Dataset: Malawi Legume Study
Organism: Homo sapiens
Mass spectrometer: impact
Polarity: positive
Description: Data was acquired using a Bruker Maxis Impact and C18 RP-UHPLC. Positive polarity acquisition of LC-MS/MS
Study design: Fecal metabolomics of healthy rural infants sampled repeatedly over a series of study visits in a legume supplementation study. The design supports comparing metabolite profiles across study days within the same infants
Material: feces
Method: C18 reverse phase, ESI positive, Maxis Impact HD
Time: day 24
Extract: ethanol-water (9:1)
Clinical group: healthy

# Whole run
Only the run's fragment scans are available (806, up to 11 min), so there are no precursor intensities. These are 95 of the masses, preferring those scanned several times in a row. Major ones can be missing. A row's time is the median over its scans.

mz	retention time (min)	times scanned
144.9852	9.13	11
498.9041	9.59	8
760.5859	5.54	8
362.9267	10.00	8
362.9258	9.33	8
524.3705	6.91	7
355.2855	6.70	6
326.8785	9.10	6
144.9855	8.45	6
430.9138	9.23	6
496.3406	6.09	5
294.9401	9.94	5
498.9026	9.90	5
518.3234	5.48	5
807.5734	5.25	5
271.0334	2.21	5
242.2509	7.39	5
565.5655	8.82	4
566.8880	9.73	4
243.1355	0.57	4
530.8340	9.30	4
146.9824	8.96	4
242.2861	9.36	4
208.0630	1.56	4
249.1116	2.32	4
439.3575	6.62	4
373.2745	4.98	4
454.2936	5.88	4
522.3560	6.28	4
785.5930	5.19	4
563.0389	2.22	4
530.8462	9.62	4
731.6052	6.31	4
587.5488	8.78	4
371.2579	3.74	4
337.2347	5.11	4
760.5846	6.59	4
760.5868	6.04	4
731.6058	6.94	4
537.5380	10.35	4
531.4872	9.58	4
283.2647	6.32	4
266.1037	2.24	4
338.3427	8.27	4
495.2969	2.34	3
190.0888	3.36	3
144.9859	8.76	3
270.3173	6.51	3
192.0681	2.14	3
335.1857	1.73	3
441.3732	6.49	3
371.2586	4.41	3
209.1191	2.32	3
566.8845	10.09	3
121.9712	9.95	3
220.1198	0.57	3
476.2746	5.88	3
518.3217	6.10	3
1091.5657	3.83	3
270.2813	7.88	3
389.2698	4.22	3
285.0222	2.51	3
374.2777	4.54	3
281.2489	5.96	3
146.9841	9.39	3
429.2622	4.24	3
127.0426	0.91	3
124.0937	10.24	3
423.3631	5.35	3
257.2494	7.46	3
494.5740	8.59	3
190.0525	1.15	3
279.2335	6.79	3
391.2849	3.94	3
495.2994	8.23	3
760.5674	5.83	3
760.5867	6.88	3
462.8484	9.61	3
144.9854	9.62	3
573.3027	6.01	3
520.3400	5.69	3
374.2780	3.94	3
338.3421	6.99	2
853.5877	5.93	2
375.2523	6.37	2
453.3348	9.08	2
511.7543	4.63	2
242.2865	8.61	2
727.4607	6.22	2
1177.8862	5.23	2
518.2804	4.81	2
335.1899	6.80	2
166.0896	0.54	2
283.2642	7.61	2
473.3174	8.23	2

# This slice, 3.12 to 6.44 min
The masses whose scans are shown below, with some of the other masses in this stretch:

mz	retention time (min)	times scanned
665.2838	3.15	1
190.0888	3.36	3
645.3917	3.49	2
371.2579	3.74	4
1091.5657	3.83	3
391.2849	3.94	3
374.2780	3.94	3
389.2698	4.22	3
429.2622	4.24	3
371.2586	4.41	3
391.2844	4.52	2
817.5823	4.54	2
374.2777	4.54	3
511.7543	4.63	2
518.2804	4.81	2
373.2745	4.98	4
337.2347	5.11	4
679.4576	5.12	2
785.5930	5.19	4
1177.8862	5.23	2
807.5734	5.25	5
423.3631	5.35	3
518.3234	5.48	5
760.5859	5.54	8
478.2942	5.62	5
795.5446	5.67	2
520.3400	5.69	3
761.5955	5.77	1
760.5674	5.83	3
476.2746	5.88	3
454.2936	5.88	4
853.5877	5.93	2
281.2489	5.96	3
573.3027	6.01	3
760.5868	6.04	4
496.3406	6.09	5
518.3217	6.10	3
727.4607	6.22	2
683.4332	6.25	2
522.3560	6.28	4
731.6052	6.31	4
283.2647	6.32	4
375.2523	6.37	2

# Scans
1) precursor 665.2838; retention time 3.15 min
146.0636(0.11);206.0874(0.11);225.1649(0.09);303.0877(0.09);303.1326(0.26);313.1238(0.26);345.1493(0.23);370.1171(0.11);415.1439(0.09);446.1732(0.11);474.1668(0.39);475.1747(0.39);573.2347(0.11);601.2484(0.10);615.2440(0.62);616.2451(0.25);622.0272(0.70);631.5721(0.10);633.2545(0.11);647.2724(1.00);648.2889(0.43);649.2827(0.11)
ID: Mass differences fit H2O to 647.2724, CH4O to 633.2545. No confident formula. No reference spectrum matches.

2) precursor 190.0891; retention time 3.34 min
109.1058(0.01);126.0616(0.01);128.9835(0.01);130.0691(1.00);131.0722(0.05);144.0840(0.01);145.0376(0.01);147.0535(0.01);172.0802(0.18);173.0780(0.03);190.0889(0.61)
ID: Best ion formula, uncertain: C8H16NO2S+. (p = 0.74).
Annotated peaks: m/z 130.0691 C6H12NS+ (loss of C2H4O2); m/z 172.0802 C8H14NOS+ (loss of H2O); m/z 190.0889 C8H16NO2S+ (precursor)

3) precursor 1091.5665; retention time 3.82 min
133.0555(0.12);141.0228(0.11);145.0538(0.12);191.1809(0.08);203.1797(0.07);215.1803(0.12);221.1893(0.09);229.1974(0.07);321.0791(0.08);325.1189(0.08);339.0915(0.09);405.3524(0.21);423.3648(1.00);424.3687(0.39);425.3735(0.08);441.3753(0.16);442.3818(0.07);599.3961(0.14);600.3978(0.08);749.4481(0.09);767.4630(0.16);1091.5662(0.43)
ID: C53H87O23+; most likely C53H86O23 as [M+H]+. No structure assigned. (p = 0.92).
Structure candidates for C53H86O23 [M+H]+, most likely first: CC1(C)CC(OC2OCC(O)C(O)C2O)C2(C)CCC3(C)C(=CCC4C5(C)CCC(OC6OC(C(=O)O)C(O)C(O)C6OC6OC(CO)C(O)C(O)C6OC6OC(CO)C(O)C(O)C6O)C(C)(CO)C5CCC43C)C2C1 (in silico) (9%); CC1(C)CC2C3=CCC4C5(C)CCC(OC6OC(C(=O)O)C(O)C(O)C6OC6OC(CO)C(O)C(O)C6OC6OC(CO)C(O)C(O)C6O)C(C)(CO)C5CCC4(C)C3(C)CCC2(C)CC1OC1OCC(O)C(O)C1O (8%); not listed (83%)
Annotated peaks: m/z 191.1809 C14H23+; m/z 203.1797 C15H23+; m/z 215.1803 C16H23+; m/z 221.1893 C15H25O+; m/z 339.0915 C12H19O11+; m/z 405.3524 C30H45+; m/z 423.3648 C30H47O+; m/z 441.3753 C30H49O2+; m/z 1091.5662 C53H87O23+ (precursor)

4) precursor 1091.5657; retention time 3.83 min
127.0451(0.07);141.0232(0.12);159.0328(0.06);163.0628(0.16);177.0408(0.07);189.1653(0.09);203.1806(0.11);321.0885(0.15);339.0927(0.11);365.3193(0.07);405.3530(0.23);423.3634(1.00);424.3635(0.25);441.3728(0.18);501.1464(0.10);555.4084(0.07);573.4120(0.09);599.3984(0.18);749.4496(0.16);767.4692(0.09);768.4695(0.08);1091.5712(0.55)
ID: C53H87O23+; most likely C53H86O23 as [M+H]+. No structure assigned. (p = 0.93).
Structure candidates for C53H86O23 [M+H]+, most likely first: CC1(C)CC(OC2OCC(O)C(O)C2O)C2(C)CCC3(C)C(=CCC4C5(C)CCC(OC6OC(C(=O)O)C(O)C(O)C6OC6OC(CO)C(O)C(O)C6OC6OC(CO)C(O)C(O)C6O)C(C)(CO)C5CCC43C)C2C1 (in silico) (9%); CC1(C)CC2C3=CCC4C5(C)CCC(OC6OC(C(=O)O)C(O)C(O)C6OC6OC(CO)C(O)C(O)C6OC6OC(CO)C(O)C(O)C6O)C(C)(CO)C5CCC4(C)C3(C)CCC2(C)CC1OC1OCC(O)C(O)C1O (8%); not listed (83%)
Annotated peaks: m/z 177.0408 C6H9O6+; m/z 189.1653 C14H21+; m/z 203.1806 C15H23+; m/z 339.0927 C12H19O11+; m/z 365.3193 C27H41+; m/z 405.3530 C30H45+; m/z 423.3634 C30H47O+; m/z 441.3728 C30H49O2+; m/z 767.4692 C34H71O18+; m/z 1091.5712 C53H87O23+ (precursor)

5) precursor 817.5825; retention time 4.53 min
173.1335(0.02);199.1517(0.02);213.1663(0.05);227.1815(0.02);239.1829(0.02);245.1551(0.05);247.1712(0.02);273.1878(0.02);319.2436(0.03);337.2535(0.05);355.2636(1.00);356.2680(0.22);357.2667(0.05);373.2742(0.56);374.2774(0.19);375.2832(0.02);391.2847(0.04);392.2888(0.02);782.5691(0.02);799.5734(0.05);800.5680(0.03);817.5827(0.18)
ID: The ion is C48H81O10+. (p = 1.00). Class: Steroids and steroid derivatives.
Annotated peaks: m/z 245.1551 C16H21O2+; m/z 337.2535 C24H33O+; m/z 355.2636 C24H35O2+; m/z 373.2742 C24H37O3+; m/z 391.2847 C24H39O4+; m/z 799.5734 C48H79O9+ (loss of H2O); m/z 817.5827 C48H81O10+ (precursor)

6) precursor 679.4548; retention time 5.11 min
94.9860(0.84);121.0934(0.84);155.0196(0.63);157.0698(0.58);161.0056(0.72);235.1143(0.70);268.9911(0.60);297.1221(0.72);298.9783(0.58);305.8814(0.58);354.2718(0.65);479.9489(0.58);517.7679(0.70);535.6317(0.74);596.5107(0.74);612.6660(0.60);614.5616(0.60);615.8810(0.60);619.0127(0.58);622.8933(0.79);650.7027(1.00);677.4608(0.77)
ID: Best ion formula, uncertain: C33H68NaO12+. Another ion of the same compound would help confirm this.

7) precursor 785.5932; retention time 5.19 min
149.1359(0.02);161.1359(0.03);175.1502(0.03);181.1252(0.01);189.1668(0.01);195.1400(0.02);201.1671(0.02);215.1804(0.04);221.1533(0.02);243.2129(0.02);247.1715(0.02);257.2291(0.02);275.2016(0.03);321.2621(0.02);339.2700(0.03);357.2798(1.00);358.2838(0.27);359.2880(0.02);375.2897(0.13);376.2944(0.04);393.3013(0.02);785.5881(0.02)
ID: The ion is C48H81O8+. (p = 1.00).
Annotated peaks: m/z 357.2798 C24H37O2+; m/z 375.2897 C24H39O3+; m/z 785.5881 C48H81O8+ (precursor)

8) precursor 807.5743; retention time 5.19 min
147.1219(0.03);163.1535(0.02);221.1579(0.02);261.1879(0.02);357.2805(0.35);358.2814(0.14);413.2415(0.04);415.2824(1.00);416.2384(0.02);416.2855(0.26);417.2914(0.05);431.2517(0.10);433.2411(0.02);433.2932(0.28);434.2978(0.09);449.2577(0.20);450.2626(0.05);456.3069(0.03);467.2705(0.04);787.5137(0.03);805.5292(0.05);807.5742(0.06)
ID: The ion is C48H80NaO8+. (p = 1.00). Class: Steroids and steroid derivatives.
Annotated peaks: m/z 357.2805 C24H37O2+; m/z 807.5742 C48H80NaO8+ (precursor)

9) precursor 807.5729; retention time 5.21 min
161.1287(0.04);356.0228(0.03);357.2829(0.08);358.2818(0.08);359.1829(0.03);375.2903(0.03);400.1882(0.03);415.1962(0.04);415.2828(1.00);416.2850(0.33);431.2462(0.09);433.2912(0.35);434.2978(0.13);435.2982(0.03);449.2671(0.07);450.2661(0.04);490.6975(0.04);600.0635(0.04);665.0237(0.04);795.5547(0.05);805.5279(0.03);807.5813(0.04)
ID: The ion is C48H80NaO8+. (p = 0.97). Class: Steroids and steroid derivatives.
Annotated peaks: m/z 431.2462 C25H35O6+; m/z 449.2671 C27H38NaO4+; m/z 807.5813 C48H80NaO8+ (precursor)

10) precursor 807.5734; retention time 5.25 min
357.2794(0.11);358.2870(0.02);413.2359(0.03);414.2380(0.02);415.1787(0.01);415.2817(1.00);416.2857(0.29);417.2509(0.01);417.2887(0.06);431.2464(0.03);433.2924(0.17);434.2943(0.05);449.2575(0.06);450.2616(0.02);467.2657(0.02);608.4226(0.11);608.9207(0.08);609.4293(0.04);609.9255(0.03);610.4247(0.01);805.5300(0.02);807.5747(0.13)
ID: The ion is C48H80NaO8+. (p = 1.00). Class: Steroids and steroid derivatives.
Annotated peaks: m/z 609.4293 C33H62NaO8+; m/z 807.5747 C48H80NaO8+ (precursor)

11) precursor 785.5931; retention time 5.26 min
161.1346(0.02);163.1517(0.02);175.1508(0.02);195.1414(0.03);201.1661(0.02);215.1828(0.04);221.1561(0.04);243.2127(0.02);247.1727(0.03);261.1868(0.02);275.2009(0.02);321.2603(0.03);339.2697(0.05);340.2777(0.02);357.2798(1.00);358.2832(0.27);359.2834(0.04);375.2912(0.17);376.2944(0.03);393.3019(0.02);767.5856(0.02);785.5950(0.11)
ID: The ion is C48H81O8+. (p = 1.00). Class: Steroids and steroid derivatives.
Annotated peaks: m/z 339.2697 C24H35O+; m/z 357.2798 C24H37O2+; m/z 375.2912 C24H39O3+; m/z 785.5950 C48H81O8+ (precursor)

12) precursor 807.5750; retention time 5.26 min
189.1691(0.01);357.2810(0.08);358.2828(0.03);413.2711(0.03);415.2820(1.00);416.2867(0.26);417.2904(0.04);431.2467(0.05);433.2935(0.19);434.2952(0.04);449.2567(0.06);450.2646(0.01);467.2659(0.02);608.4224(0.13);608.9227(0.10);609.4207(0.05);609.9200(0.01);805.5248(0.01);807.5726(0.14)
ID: The ion is C48H80NaO8+. (p = 1.00). Class: Steroids and steroid derivatives.
Annotated peaks: m/z 357.2810 C24H37O2+; m/z 449.2567 C25H37O7+; m/z 807.5726 C48H80NaO8+ (precursor)

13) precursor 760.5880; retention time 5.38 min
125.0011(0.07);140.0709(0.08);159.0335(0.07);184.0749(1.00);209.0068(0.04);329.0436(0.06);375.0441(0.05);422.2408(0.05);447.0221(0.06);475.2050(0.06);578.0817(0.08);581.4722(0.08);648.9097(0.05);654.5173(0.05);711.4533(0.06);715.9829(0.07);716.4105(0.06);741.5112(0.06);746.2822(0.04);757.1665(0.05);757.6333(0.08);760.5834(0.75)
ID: Lipid: PC 34:1 (C42H82NO8P, [M+H]+).
Annotated peaks: m/z 125.0011 C2H6O4P+; m/z 140.0709 C7H10NO2+; m/z 581.4722 C35H66O4P+; m/z 760.5834 C42H83NO8P+ (precursor)

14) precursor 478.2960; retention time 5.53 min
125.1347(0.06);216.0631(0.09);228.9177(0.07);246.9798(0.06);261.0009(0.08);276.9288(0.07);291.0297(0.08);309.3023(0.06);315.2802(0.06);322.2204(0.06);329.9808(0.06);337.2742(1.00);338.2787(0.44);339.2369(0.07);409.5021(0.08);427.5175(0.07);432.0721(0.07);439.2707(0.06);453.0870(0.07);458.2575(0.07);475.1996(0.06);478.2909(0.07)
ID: [M+H]+ of LPE 18:2, C23H44NO7P (rule-based lipid annotation). Double-bond position and branching are not determined.
Annotated peaks: m/z 216.0631 C5H15NO6P+; m/z 337.2742 C21H37O3+; m/z 478.2909 C23H45NO7P+ (precursor)

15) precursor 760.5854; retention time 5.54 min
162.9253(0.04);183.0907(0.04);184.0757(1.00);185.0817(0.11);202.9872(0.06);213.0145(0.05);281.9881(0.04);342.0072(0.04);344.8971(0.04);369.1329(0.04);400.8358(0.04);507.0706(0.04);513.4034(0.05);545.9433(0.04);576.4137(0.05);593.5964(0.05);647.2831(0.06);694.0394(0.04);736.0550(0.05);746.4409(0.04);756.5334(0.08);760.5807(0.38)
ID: C42H83NO8P+; most likely C42H82NO8P as [M+H]+. No structure assigned. (p = 0.95). Class: Glycerophospholipids.
Annotated peaks: m/z 184.0757 C12H10NO+; m/z 213.0145 C5H10O7P+; m/z 760.5807 C42H83NO8P+ (precursor)

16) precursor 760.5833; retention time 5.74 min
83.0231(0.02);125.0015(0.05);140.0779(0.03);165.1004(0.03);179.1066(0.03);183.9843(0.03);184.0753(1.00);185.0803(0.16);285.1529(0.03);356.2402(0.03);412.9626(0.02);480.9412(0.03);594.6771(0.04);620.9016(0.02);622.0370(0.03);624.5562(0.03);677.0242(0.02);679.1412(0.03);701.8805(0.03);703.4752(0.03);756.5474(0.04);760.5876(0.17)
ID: Lipid: PC 34:1 (C42H82NO8P, [M+H]+).
Annotated peaks: m/z 184.0753 C12H10NO+; m/z 760.5876 C42H83NO8P+ (precursor)

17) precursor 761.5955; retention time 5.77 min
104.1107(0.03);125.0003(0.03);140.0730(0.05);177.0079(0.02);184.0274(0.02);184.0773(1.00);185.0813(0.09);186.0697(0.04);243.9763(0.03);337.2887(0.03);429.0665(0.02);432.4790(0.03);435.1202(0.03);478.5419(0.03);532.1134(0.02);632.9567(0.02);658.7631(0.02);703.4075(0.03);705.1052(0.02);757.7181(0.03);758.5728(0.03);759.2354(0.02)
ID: Likely the lipid SM 40:5;O2 (C45H83N2O6P, [M+H-H2O]+). (p = 0.72).
Annotated peaks: m/z 184.0773 C12H10NO+

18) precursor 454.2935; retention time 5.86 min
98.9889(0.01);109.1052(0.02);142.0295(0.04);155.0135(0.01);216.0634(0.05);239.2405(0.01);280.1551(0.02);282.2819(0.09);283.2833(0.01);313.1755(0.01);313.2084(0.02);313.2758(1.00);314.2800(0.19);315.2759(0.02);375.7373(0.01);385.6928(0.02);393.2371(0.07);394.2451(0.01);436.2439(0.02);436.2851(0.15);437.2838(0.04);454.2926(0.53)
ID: [M+H]+ of LPE 16:0, C21H44NO7P (rule-based lipid annotation).
Annotated peaks: m/z 216.0634 C5H15NO6P+; m/z 313.2758 C19H37O3+; m/z 393.2371 C19H38O6P+ (loss of C2H7NO); m/z 436.2851 C21H43NO6P+ (loss of H2O); m/z 454.2926 C21H45NO7P+ (precursor)

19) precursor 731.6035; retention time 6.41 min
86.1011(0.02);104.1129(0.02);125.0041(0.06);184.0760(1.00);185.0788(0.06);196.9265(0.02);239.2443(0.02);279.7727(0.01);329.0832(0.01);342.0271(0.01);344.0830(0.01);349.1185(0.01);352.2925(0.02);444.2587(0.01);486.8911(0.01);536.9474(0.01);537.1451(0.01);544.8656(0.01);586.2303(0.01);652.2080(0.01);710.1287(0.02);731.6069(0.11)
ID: The ion is C41H84N2O6P+. A better scan would help confirm this. (p = 0.96).
Annotated peaks: m/z 184.0760 C12H10NO+; m/z 731.6069 C41H84N2O6P+ (precursor)

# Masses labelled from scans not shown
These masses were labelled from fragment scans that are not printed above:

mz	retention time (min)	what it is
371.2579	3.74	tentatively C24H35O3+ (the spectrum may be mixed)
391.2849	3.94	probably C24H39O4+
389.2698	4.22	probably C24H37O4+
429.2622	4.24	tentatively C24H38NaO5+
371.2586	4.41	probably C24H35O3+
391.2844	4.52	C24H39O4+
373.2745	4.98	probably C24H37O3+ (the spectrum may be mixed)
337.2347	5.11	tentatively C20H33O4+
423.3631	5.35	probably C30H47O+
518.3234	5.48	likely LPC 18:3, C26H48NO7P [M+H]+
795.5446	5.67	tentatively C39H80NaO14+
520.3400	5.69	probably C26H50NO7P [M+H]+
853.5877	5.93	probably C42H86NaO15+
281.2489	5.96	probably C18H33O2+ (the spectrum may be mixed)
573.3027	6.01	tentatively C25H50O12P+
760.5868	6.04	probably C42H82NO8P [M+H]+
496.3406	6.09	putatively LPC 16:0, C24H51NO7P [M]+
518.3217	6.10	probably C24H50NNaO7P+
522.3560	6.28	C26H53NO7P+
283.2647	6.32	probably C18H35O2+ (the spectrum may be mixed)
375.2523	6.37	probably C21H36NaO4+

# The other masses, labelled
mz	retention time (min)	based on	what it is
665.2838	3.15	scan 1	unlabelled
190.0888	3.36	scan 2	tentatively C8H16NO2S+
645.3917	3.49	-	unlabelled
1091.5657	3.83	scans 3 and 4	probably C53H86O23 [M+H]+
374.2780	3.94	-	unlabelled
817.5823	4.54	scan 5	C48H81O10+
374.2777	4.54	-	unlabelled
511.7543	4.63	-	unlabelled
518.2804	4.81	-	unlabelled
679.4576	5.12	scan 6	tentatively C33H68NaO12+
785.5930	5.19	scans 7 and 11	C48H81O8+
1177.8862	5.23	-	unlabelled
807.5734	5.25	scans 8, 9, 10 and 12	C48H80NaO8+
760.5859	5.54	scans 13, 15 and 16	PC 34:1, C42H82NO8P [M+H]+
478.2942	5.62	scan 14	LPE 18:2, C23H44NO7P [M+H]+
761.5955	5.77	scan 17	likely SM 40:5;O2, C45H83N2O6P [M+H-H2O]+
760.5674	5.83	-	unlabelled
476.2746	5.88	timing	probably [M+Na]+ of the molecule that gives 454.2936 (LPE 16:0)
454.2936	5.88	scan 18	LPE 16:0, C21H44NO7P [M+H]+
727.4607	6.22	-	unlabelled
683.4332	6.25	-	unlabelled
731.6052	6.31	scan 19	probably C41H84N2O6P+

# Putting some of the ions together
- At 5.88 min, 2 masses probably come from one molecule, LPE 16:0 (C21H44NO7P): 454.2936 [M+H]+ and 476.2746 [M+Na]+.